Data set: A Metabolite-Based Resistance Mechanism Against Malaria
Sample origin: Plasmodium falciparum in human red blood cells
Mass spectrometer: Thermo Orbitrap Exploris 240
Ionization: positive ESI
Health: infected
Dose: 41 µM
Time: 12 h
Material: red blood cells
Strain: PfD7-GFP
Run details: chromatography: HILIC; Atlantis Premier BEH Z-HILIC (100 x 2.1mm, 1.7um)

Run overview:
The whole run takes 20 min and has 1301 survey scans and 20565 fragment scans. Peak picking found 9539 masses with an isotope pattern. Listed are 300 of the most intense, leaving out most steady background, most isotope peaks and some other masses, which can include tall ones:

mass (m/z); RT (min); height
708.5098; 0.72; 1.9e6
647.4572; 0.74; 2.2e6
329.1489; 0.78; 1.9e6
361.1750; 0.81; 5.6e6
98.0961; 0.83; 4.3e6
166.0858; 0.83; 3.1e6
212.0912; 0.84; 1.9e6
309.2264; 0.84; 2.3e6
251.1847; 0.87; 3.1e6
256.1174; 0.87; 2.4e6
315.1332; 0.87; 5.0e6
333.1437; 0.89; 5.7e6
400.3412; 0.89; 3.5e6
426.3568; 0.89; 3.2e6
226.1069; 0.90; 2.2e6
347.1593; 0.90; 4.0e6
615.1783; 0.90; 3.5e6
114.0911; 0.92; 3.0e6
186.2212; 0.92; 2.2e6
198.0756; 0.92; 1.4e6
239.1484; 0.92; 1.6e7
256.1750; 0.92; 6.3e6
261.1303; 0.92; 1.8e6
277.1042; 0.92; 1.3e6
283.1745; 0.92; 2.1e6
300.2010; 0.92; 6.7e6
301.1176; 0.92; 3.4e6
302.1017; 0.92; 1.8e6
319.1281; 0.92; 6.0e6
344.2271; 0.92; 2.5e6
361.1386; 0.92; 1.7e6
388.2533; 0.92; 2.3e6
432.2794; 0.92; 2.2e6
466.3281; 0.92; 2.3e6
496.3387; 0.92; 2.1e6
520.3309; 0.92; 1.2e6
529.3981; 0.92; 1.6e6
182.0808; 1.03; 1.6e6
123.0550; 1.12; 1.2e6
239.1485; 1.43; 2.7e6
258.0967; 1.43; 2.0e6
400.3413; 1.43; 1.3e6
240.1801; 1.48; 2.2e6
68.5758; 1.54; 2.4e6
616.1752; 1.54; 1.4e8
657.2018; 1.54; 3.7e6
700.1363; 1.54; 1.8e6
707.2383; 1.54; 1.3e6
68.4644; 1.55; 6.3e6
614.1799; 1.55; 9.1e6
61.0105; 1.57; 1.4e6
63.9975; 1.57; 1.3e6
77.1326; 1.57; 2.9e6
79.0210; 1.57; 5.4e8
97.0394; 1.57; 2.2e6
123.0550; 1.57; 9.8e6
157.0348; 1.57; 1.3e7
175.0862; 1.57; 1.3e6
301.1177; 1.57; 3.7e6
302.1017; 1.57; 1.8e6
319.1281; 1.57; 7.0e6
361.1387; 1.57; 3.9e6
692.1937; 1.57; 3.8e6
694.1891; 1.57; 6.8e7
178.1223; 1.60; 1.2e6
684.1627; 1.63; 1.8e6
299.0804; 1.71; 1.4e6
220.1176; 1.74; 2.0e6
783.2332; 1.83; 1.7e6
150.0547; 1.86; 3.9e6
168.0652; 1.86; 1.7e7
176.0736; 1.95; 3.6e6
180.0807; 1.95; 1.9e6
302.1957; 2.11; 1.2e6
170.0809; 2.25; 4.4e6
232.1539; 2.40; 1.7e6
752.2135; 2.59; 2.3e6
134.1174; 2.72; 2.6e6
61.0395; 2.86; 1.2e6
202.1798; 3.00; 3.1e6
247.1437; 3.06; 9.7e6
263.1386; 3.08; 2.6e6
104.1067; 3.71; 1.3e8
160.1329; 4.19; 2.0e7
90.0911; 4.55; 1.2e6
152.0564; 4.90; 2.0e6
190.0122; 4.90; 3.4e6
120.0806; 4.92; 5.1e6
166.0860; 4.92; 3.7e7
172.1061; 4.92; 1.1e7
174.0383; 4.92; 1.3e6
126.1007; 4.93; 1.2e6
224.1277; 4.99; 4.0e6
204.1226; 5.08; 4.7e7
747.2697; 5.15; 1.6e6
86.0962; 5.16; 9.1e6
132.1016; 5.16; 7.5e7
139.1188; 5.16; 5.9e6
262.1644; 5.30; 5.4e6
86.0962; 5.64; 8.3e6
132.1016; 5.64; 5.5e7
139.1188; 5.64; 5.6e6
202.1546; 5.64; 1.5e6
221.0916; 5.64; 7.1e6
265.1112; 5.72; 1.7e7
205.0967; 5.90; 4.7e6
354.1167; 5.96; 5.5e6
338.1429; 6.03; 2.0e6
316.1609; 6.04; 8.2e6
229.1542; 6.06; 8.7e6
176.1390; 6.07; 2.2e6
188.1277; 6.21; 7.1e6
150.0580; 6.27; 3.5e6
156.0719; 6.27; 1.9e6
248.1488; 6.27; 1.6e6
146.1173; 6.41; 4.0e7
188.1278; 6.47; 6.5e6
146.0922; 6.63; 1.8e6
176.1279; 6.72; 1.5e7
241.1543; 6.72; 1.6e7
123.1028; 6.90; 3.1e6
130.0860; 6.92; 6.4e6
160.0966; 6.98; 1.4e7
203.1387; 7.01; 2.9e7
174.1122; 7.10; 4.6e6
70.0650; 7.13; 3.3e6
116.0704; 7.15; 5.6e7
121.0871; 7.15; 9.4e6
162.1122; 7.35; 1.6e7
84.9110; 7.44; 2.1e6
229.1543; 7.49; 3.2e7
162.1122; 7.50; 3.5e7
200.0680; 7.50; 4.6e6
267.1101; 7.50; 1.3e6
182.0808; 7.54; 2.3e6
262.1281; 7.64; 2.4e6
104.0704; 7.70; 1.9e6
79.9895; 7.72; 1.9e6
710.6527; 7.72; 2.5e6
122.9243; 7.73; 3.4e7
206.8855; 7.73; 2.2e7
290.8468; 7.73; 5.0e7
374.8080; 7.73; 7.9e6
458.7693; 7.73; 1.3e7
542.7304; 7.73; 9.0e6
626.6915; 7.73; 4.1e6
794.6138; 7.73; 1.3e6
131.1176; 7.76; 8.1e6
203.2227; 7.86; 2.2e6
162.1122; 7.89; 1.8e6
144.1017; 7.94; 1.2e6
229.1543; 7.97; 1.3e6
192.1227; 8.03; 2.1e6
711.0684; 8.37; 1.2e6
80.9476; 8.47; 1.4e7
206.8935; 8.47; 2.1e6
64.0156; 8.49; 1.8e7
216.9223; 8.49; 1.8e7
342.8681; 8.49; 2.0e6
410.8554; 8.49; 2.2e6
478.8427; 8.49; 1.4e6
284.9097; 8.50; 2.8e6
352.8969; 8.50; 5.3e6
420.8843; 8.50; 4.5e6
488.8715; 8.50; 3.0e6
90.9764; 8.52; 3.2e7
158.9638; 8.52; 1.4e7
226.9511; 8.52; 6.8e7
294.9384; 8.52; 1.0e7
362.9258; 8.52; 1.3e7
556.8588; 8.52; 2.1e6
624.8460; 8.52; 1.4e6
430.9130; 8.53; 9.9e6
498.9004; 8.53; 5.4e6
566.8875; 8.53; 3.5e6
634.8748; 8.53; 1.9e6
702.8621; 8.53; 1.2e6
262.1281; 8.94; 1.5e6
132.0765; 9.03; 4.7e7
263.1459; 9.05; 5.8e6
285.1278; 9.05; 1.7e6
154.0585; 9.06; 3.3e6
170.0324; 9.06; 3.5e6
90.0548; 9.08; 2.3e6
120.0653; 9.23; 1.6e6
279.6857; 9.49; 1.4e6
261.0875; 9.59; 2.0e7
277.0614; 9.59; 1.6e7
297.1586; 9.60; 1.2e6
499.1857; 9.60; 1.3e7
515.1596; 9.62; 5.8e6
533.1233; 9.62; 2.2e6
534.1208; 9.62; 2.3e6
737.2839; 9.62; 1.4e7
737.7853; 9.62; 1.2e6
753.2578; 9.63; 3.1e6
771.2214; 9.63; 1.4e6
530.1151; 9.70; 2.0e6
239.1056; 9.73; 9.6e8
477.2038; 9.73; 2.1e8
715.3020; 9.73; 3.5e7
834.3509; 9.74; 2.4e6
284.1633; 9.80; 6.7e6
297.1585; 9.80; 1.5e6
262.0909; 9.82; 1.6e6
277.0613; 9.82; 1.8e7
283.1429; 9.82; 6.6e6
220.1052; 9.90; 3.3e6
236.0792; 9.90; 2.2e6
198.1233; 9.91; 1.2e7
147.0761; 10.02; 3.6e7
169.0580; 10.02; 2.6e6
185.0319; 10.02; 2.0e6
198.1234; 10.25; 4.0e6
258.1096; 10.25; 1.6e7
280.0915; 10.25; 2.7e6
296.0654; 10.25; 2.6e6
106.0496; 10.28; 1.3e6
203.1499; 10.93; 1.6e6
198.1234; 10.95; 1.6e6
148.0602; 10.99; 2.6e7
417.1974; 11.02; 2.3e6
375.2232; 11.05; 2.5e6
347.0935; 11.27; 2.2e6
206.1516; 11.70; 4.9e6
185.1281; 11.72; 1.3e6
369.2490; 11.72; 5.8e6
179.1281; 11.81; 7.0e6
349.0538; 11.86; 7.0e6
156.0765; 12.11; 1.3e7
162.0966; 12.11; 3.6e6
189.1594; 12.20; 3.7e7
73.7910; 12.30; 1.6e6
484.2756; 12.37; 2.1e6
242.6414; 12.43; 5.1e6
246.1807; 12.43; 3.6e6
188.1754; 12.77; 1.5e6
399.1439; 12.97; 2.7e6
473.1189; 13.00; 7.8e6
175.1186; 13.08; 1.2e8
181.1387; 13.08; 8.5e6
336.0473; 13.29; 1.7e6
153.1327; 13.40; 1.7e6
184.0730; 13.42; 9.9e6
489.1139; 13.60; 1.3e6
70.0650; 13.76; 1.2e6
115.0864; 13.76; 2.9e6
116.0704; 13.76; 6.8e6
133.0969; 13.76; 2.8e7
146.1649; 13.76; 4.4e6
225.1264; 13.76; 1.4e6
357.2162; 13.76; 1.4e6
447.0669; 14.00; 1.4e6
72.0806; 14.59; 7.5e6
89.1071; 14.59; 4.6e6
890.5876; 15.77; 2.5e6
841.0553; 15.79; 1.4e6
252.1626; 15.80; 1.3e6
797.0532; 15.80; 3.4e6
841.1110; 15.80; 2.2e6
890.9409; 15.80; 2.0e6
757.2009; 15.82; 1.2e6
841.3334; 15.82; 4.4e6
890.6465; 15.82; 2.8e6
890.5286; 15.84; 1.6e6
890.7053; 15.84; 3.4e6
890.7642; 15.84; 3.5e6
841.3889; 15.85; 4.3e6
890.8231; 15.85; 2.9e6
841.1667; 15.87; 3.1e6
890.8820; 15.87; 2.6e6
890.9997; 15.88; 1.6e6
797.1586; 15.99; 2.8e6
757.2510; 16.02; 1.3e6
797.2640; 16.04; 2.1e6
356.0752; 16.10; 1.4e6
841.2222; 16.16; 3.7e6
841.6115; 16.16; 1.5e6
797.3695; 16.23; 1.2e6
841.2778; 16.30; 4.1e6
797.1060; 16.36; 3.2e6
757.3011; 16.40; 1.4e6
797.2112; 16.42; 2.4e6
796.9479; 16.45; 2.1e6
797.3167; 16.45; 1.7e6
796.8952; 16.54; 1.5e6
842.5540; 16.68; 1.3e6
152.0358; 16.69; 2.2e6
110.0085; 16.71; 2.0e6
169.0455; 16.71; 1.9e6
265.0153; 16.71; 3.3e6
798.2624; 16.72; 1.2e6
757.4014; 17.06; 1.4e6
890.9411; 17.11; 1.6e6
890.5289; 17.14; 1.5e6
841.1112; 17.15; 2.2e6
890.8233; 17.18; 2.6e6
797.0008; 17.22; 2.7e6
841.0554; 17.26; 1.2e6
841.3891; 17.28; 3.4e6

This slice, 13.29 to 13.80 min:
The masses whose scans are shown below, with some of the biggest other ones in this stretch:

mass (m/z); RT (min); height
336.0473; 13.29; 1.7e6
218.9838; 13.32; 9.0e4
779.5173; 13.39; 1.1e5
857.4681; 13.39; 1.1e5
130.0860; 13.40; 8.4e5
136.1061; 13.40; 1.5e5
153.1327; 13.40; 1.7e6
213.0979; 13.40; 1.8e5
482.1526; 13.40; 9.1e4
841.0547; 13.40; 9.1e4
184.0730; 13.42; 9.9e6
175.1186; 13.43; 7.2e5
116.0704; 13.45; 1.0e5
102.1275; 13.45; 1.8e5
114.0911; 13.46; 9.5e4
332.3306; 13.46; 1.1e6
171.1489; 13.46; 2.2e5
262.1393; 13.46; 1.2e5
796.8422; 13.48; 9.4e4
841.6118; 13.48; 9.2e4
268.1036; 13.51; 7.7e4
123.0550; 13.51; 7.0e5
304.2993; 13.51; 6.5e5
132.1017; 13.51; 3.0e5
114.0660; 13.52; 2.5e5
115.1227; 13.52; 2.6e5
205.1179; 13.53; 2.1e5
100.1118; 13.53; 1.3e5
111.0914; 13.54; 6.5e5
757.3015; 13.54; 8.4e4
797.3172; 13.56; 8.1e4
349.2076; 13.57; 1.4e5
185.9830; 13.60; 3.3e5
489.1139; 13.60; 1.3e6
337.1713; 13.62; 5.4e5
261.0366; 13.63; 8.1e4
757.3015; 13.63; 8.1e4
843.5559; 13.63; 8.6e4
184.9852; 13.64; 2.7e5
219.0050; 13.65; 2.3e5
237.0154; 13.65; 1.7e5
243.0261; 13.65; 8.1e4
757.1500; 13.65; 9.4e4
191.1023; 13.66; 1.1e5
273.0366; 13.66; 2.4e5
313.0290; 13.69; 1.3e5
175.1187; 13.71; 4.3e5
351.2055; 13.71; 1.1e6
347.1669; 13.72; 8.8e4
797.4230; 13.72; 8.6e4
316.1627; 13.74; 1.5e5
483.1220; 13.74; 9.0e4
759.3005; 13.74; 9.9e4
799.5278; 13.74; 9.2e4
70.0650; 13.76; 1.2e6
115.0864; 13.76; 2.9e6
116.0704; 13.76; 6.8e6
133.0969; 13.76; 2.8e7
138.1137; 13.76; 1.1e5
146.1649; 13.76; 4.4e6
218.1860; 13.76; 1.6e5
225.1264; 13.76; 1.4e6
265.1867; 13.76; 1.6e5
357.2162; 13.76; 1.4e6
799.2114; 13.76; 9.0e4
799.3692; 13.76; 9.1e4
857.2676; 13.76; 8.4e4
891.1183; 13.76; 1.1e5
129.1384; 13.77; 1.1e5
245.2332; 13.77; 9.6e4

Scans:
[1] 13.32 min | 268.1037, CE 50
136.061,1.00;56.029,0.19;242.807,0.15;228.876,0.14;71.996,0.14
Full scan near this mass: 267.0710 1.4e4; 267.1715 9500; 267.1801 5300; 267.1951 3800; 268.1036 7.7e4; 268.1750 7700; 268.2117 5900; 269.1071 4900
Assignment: Ion formula probably C10H14N5O4+.
Peaks:
136.061 C5H6N5+
Ranked candidates for C10H13N5O4 [M+H]+:
2-(hydroxymethyl)-5-(2-imino-1H-purin-9-yl)oxolane-3,4-diol, N=c1nc2c(c[nH]1)ncn2C1OC(CO)C(O)C1O, p=0.15
Adenosine, Nc1ncnc2c1ncn2C1OC(CO)C(O)C1O, p=0.04
something else, p=0.81

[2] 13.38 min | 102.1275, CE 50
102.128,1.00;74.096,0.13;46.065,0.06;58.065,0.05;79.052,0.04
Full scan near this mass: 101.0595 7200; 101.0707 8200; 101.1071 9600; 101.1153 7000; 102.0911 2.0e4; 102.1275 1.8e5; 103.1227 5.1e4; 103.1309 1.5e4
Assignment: Likely Triethylamine, CCN(CC)CC (C6H15N, [M+H]+). Likely class: Organonitrogen compounds.
Peaks:
102.128 precursor
74.096 C4H12N+
58.065 C3H8N+
46.065 C2H8N+
Ranked candidates for C6H15N [M+H]+:
Triethylamine, CCN(CC)CC, p=0.71
something else, p=0.29

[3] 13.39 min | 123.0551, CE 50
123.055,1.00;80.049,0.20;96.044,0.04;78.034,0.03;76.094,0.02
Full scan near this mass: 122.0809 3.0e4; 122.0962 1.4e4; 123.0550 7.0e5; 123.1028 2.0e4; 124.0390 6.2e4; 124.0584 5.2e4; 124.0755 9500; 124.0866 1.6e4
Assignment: Likely Nicotinamide, NC(=O)c1cccnc1 (C6H6N2O, [M+H]+). Likely class: Pyridines and derivatives.
Peaks:
123.055 precursor
96.044 C5H6NO+
80.049 C5H6N+
78.034 C5H4N+
Ranked candidates for C6H6N2O [M+H]+:
Nicotinamide, NC(=O)c1cccnc1, p=0.71
something else, p=0.29

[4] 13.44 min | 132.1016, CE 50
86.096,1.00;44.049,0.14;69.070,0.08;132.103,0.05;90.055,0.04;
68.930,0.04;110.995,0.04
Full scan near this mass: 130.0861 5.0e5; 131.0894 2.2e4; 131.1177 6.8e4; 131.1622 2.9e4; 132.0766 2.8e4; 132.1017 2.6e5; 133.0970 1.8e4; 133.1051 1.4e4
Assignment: Likely Leucine, CC(C)CC(N)C(=O)O or a close isomer (C6H13NO2, [M+H]+). Likely class: Carboxylic acids and derivatives.
Peaks:
132.103 precursor
90.055 C3H8NO2+
86.096 C5H12N+
69.070 C5H9+
44.049 C2H6N+

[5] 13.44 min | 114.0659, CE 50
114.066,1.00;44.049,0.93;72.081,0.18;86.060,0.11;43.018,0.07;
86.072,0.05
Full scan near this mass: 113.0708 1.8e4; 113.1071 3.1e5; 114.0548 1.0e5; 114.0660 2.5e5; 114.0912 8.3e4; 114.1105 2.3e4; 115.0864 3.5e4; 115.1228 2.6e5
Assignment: Likely Creatinine, CN1CC(=O)NC1=N (C4H7N3O, [M+H]+). Likely class: Carboxylic acids and derivatives.
Peaks:
114.066 precursor
86.072 C3H8N3+
44.049 C2H6N+
43.018 C2H3O+
Ranked candidates for C4H7N3O [M+H]+:
Creatinine, CN1CC(=O)NC1=N, p=0.87
something else, p=0.13

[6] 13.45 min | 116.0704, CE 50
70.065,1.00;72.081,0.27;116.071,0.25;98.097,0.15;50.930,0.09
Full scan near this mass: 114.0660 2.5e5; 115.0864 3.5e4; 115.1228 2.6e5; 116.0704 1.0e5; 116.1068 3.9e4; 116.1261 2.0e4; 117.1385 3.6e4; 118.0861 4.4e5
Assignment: Ion formula C5H10NO2+; adduct and structure open. Likely class: Carboxylic acids and derivatives. Possibly formed in the source.
Peaks:
116.071 precursor
72.081 C4H10N+
70.065 C4H8N+

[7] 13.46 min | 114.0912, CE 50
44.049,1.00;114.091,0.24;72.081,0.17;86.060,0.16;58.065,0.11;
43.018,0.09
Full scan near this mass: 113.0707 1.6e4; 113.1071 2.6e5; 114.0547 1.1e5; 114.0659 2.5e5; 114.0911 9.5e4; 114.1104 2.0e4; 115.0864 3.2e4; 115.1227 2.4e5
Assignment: Ion formula C6H12NO+; adduct and structure open.
Peaks:
114.091 precursor
86.060 C4H8NO+
72.081 C4H10N+
58.065 C3H8N+
44.049 C2H6N+
43.018 C2H3O+

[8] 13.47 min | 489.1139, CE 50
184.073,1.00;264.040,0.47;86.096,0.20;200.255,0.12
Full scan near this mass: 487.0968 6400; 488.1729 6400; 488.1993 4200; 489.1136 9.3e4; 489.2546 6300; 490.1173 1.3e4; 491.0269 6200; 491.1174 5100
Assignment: Ion formula C14H27N4O11P2+; adduct and structure open. Likely class: Pyrimidine nucleotides.
Peaks:
184.073 C5H15NO4P+
86.096 C5H12N+

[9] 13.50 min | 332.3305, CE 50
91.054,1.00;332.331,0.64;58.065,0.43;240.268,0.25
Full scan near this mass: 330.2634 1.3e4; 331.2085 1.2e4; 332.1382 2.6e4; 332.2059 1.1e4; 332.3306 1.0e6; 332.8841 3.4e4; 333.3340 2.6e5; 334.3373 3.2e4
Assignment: Ion formula C23H42N+; adduct and structure open. Likely class: Benzene and substituted derivatives.
Peaks:
332.331 precursor
240.268 C16H34N+
91.054 C7H7+
58.065 C3H8N+

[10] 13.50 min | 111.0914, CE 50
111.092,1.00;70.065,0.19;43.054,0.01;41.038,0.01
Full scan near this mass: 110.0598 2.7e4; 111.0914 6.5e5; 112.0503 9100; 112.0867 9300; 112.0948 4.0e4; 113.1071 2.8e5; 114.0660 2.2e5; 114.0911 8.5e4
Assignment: Ion formula C6H11N2+; adduct and structure open.
Peaks:
111.092 precursor
70.065 C4H8N+
43.054 C3H7+
41.038 C3H5+

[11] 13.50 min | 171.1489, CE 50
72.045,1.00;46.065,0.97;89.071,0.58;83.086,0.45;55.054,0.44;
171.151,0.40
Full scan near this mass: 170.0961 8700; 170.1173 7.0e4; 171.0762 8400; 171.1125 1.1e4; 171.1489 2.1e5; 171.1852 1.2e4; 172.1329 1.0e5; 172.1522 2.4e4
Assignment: 3-Cyclohexyl-1,1-dimethylurea, CN(C)C(=O)NC1CCCCC1; C9H18N2O, [M+H]+. No standard was run. Likely class: Organic carbonic acids and derivatives.
Peaks:
171.151 precursor
89.071 C3H9N2O+
83.086 C6H11+
72.045 C3H6NO+
55.054 C4H7+
46.065 C2H8N+
Ranked candidates for C9H18N2O [M+H]+:
3-Cyclohexyl-1,1-dimethylurea, CN(C)C(=O)NC1CCCCC1, p=0.92
something else, p=0.08

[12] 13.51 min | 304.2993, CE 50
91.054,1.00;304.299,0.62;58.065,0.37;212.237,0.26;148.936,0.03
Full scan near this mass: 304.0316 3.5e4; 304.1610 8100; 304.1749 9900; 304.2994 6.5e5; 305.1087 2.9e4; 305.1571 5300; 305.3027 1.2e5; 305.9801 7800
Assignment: [M]+ of C21H38N: Benzododecinium, CCCCCCCCCCCC[N+](C)(C)Cc1ccccc1, or an isomer much like it. Likely class: Benzene and substituted derivatives.
Peaks:
304.299 precursor
212.237 C14H30N+
91.054 C7H7+
58.065 C3H8N+

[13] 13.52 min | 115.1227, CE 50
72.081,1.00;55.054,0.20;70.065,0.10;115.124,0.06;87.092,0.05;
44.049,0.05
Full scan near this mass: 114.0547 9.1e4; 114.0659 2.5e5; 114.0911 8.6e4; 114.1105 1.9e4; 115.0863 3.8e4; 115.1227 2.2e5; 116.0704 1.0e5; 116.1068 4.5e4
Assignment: Ion C6H15N2+, likely [M+H]+ of C6H14N2; structure open.
Peaks:
115.124 precursor
87.092 C4H11N2+
72.081 C4H10N+
70.065 C4H8N+
55.054 C4H7+
44.049 C2H6N+
Ranked candidates for C6H14N2 [M+H]+:
2,4,5-trimethylimidazolidine, CC1NC(C)C(C)N1, p=0.05
2-methyl-1,3-diazepane, CC1NCCCCN1, p=0.04
N'-ethenylbutane-1,4-diamine, C=CNCCCCN, p=0.04
2-(aziridin-1-yl)-2-methylpropan-1-amine, CC(C)(CN)N1CC1, p=0.03
something else, p=0.84

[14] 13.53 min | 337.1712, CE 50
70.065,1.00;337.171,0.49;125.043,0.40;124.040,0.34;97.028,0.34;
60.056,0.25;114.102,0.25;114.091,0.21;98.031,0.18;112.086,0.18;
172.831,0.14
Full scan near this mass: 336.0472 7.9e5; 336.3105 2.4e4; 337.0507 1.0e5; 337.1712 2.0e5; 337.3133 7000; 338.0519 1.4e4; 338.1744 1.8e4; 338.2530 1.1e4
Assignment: Ion C12H25N4O7+, likely [M+H]+ of C12H24N4O7; structure open.
Peaks:
337.171 precursor
124.040 C6H6NO2+
114.102 C5H12N3+
114.091 C6H12NO+
112.086 C5H10N3+
97.028 C5H5O2+
70.065 C4H8N+
Ranked candidates for C12H24N4O7 [M+H]+:
NC(N)=NCCCC(NCC(=O)C(O)C(O)C(O)CO)C(=O)O, p=0.04
N2-Fructopyranosylarginine, N=C(N)NCCCC(NCC1(O)OCC(O)C(O)C1O)C(=O)O, p=0.04
NC(N)=NCCCC(N)C(=O)OCC1OC(O)C(O)C(O)C1O, p=0.04
something else, p=0.88

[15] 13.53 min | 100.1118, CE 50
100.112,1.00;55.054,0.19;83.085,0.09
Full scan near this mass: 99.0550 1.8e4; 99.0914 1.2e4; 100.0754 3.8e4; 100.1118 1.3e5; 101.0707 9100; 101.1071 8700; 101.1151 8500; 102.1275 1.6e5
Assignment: Ion formula C6H14N+; adduct and structure open.
Peaks:
100.112 precursor
83.085 C6H11+
55.054 C4H7+

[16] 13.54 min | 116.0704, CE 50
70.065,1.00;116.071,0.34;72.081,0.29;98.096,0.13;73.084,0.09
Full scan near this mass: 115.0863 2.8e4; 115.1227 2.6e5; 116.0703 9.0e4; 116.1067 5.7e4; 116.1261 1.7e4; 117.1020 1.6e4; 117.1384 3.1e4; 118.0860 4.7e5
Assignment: Ion formula C5H10NO2+; adduct and structure open. Likely class: Carboxylic acids and derivatives. Possibly formed in the source.
Peaks:
116.071 precursor
72.081 C4H10N+
70.065 C4H8N+

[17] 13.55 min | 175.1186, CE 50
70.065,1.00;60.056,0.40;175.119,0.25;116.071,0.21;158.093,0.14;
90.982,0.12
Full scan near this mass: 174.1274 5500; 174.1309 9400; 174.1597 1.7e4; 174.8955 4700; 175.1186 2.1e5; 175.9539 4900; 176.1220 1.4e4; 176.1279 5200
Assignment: Ion formula C6H15N4O2+; adduct and structure open. Likely class: Carboxylic acids and derivatives.
Peaks:
175.119 precursor
158.093 C6H12N3O2+
116.071 C5H10NO2+
70.065 C4H8N+

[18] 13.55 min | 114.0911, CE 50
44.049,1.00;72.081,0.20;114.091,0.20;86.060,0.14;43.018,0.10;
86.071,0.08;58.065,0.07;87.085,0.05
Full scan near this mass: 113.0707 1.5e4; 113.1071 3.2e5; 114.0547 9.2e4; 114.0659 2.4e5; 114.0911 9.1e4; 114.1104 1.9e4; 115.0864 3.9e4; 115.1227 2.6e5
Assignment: Ion formula C6H12NO+; adduct and structure open.
Peaks:
114.091 precursor
86.060 C4H8NO+
72.081 C4H10N+
58.065 C3H8N+
44.049 C2H6N+
43.018 C2H3O+

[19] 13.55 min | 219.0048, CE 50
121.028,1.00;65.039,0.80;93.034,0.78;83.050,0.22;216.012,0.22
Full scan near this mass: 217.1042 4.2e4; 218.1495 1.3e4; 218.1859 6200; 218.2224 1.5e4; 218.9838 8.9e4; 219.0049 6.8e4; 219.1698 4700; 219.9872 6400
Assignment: Ion formula C7H8O6P+; adduct and structure open.
Peaks:
121.028 C7H5O2+
93.034 C6H5O+
83.050 C5H7O+
65.039 C5H5+

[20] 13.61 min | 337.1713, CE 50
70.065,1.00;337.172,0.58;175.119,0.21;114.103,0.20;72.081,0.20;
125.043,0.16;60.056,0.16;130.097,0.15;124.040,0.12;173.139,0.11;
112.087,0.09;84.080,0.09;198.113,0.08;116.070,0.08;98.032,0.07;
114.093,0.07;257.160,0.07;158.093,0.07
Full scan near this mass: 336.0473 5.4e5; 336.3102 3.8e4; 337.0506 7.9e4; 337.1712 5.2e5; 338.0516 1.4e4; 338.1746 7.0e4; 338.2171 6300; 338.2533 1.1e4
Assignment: Ion C12H25N4O7+, likely [M+H]+ of C12H24N4O7; structure open.
Peaks:
337.172 precursor
257.160 C11H21N4O3+
198.113 C10H16NO3+
175.119 C6H15N4O2+
173.139 C7H17N4O+
158.093 C6H12N3O2+
130.097 C5H12N3O+
124.040 C6H6NO2+
116.070 C5H10NO2+
114.103 C5H12N3+
112.087 C5H10N3+
84.080 C5H10N+
72.081 C4H10N+
70.065 C4H8N+
Ranked candidates for C12H24N4O7 [M+H]+:
N2-Fructopyranosylarginine, N=C(N)NCCCC(NCC1(O)OCC(O)C(O)C1O)C(=O)O, p=0.22
NC(N)=NCCCC(NCC(=O)C(O)C(O)C(O)CO)C(=O)O, p=0.09
NC(N)=NCCCC(NC1C(O)OC(CO)C(O)C1O)C(=O)O, p=0.05
something else, p=0.64

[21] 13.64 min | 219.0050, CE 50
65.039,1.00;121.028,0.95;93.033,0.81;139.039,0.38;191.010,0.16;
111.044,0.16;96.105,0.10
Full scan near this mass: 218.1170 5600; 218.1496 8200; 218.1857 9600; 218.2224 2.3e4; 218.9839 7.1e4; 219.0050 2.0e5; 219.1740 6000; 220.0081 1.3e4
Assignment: Ion formula C7H8O6P+; adduct and structure open.
Peaks:
191.010 C6H8O5P+
139.039 C7H7O3+
121.028 C7H5O2+
111.044 C6H7O2+
93.033 C6H5O+
65.039 C5H5+

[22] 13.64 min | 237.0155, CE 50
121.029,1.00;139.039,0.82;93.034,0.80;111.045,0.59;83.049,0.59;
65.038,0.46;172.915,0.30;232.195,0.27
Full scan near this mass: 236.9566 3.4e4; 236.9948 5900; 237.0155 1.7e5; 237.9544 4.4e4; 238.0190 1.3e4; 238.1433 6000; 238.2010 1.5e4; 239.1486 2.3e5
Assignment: Ion formula C7H10O7P+; adduct and structure open.
Peaks:
139.039 C7H7O3+
121.029 C7H5O2+
111.045 C6H7O2+
93.034 C6H5O+
83.049 C5H7O+
65.038 C5H5+
Ranked candidates:
shikimate-3-phosphate, O=C(O)C1=CC(OP(=O)(O)O)C(O)C(O)C1 as [M+H-H2O]+, p=0.24
O=C1C=C(COP(=O)(O)O)C(O)C2OC12 as [M+H]+ (in silico), p=0.05
something else, p=0.71

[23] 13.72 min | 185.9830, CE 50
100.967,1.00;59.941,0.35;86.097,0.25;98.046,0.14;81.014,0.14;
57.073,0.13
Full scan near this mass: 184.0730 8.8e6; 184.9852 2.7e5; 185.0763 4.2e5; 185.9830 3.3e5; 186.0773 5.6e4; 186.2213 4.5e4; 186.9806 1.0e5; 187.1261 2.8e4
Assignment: Likely inorganic or metal-containing ion.

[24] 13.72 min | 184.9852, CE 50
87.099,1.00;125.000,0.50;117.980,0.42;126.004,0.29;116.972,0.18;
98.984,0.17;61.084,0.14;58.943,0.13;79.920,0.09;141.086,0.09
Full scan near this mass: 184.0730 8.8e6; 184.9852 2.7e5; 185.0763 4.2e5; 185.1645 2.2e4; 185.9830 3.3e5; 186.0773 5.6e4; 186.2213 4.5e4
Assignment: Likely inorganic or metal-containing ion. This scan alone may not settle the call. The spectrum may be mixed.

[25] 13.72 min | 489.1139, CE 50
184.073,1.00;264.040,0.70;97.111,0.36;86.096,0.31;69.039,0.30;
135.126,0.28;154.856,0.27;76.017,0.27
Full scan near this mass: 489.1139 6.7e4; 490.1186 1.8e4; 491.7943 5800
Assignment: Ion formula C14H27N4O11P2+; adduct and structure open. This scan alone may not settle the call.
Peaks:
184.073 C5H15NO4P+
86.096 C5H12N+

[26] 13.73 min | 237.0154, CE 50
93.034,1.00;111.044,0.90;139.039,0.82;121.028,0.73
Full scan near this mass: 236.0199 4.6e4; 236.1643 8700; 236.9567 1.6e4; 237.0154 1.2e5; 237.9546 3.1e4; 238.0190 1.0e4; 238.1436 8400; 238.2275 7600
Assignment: Ion formula C7H10O7P+; adduct and structure open. This scan alone may not settle the call.
Peaks:
139.039 C7H7O3+
121.028 C7H5O2+
111.044 C6H7O2+
93.034 C6H5O+
Ranked candidates:
shikimate-3-phosphate, O=C(O)C1=CC(OP(=O)(O)O)C(O)C(O)C1 as [M+H-H2O]+, p=0.21
O=C1C=C(COP(=O)(O)O)C(O)C2OC12 as [M+H]+ (in silico), p=0.04
something else, p=0.75

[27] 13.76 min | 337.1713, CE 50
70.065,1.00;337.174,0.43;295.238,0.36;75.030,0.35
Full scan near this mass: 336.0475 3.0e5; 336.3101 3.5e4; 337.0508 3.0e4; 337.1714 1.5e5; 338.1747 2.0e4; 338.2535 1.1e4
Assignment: Ion C12H25N4O7+, likely [M+H]+ of C12H24N4O7; structure open. This scan alone may not settle the call.
Peaks:
337.174 precursor
70.065 C4H8N+

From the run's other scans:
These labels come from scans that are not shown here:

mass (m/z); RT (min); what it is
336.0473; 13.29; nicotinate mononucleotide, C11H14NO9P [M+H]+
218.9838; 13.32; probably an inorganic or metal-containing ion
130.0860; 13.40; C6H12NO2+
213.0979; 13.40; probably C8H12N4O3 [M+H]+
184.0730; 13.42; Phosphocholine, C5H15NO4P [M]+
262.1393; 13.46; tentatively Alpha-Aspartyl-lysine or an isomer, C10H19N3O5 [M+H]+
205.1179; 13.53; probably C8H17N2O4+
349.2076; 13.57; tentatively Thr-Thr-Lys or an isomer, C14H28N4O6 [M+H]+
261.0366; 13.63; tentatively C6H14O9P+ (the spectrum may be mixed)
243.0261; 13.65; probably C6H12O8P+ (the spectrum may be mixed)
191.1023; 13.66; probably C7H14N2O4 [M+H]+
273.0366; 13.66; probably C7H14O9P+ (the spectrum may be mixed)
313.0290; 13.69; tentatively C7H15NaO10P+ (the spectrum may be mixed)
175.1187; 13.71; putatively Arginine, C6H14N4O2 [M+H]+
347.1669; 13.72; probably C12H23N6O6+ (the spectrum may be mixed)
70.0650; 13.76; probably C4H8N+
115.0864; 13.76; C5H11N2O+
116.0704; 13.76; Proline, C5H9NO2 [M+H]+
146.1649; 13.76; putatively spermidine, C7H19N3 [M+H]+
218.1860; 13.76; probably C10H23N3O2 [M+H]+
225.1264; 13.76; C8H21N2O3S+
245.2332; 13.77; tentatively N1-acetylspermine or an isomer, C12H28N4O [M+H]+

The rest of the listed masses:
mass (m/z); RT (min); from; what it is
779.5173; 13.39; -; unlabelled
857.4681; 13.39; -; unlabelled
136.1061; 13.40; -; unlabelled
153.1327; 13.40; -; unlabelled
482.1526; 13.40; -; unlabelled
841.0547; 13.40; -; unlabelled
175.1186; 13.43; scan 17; C6H15N4O2+
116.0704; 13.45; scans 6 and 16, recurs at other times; C5H10NO2+ (perhaps background, or a peak's tail)
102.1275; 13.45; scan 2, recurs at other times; likely Triethylamine, C6H15N [M+H]+, usually a lab contaminant (perhaps background, or a peak's tail)
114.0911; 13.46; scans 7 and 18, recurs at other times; C6H12NO+ (perhaps background, or a peak's tail)
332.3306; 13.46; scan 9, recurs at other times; C23H42N+ (perhaps background, or a peak's tail)
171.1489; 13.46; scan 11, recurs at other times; 3-Cyclohexyl-1,1-dimethylurea, C9H18N2O [M+H]+ (perhaps background, or a peak's tail)
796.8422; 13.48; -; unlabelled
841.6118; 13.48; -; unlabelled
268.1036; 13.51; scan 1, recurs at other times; tentatively C10H14N5O4+ (perhaps background, or a peak's tail)
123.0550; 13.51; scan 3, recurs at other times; likely Nicotinamide, C6H6N2O [M+H]+ (perhaps background, or a peak's tail)
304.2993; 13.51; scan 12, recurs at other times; Benzododecinium or an isomer, C21H38N [M]+, usually a lab contaminant (perhaps background, or a peak's tail)
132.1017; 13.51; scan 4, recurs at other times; likely Leucine or an isomer, C6H13NO2 [M+H]+ (perhaps background, or a peak's tail)
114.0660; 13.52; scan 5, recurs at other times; likely Creatinine, C4H7N3O [M+H]+ (perhaps background, or a peak's tail)
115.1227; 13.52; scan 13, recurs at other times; probably C6H14N2 [M+H]+ (perhaps background, or a peak's tail)
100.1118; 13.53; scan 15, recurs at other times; C6H14N+ (perhaps background, or a peak's tail)
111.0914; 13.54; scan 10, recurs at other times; C6H11N2+ (perhaps background, or a peak's tail)
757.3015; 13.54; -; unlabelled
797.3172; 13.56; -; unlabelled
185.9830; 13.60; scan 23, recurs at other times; probably an inorganic or metal-containing ion (perhaps background, or a peak's tail)
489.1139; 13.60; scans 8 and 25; C14H27N4O11P2+
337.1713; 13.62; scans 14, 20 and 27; probably C12H24N4O7 [M+H]+
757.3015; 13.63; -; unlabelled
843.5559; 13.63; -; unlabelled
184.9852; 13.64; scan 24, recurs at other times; probably an inorganic or metal-containing ion (perhaps background, or a peak's tail)
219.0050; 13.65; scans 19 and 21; C7H8O6P+
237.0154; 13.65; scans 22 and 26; C7H10O7P+
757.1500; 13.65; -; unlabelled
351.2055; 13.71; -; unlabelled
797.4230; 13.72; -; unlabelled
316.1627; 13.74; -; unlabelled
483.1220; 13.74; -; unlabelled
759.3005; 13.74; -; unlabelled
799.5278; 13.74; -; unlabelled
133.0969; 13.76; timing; probably [M+NH4]+ of the molecule that gives 116.0704 (Proline)
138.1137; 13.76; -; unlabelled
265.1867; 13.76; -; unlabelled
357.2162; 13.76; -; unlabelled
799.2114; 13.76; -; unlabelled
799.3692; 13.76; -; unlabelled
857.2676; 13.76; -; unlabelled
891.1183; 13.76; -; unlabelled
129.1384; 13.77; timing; probably [M+H-NH3]+ of the molecule that gives 146.1649 (putatively spermidine)

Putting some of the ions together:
- At 13.76 min, 2 masses probably come from one molecule, Proline (C5H9NO2): 116.0704 [M+H]+ and 133.0969 [M+NH4]+.
- At 13.76 min, 2 masses probably come from one molecule, putatively spermidine (C7H19N3): 146.1649 [M+H]+ and 129.1384 [M+H-NH3]+.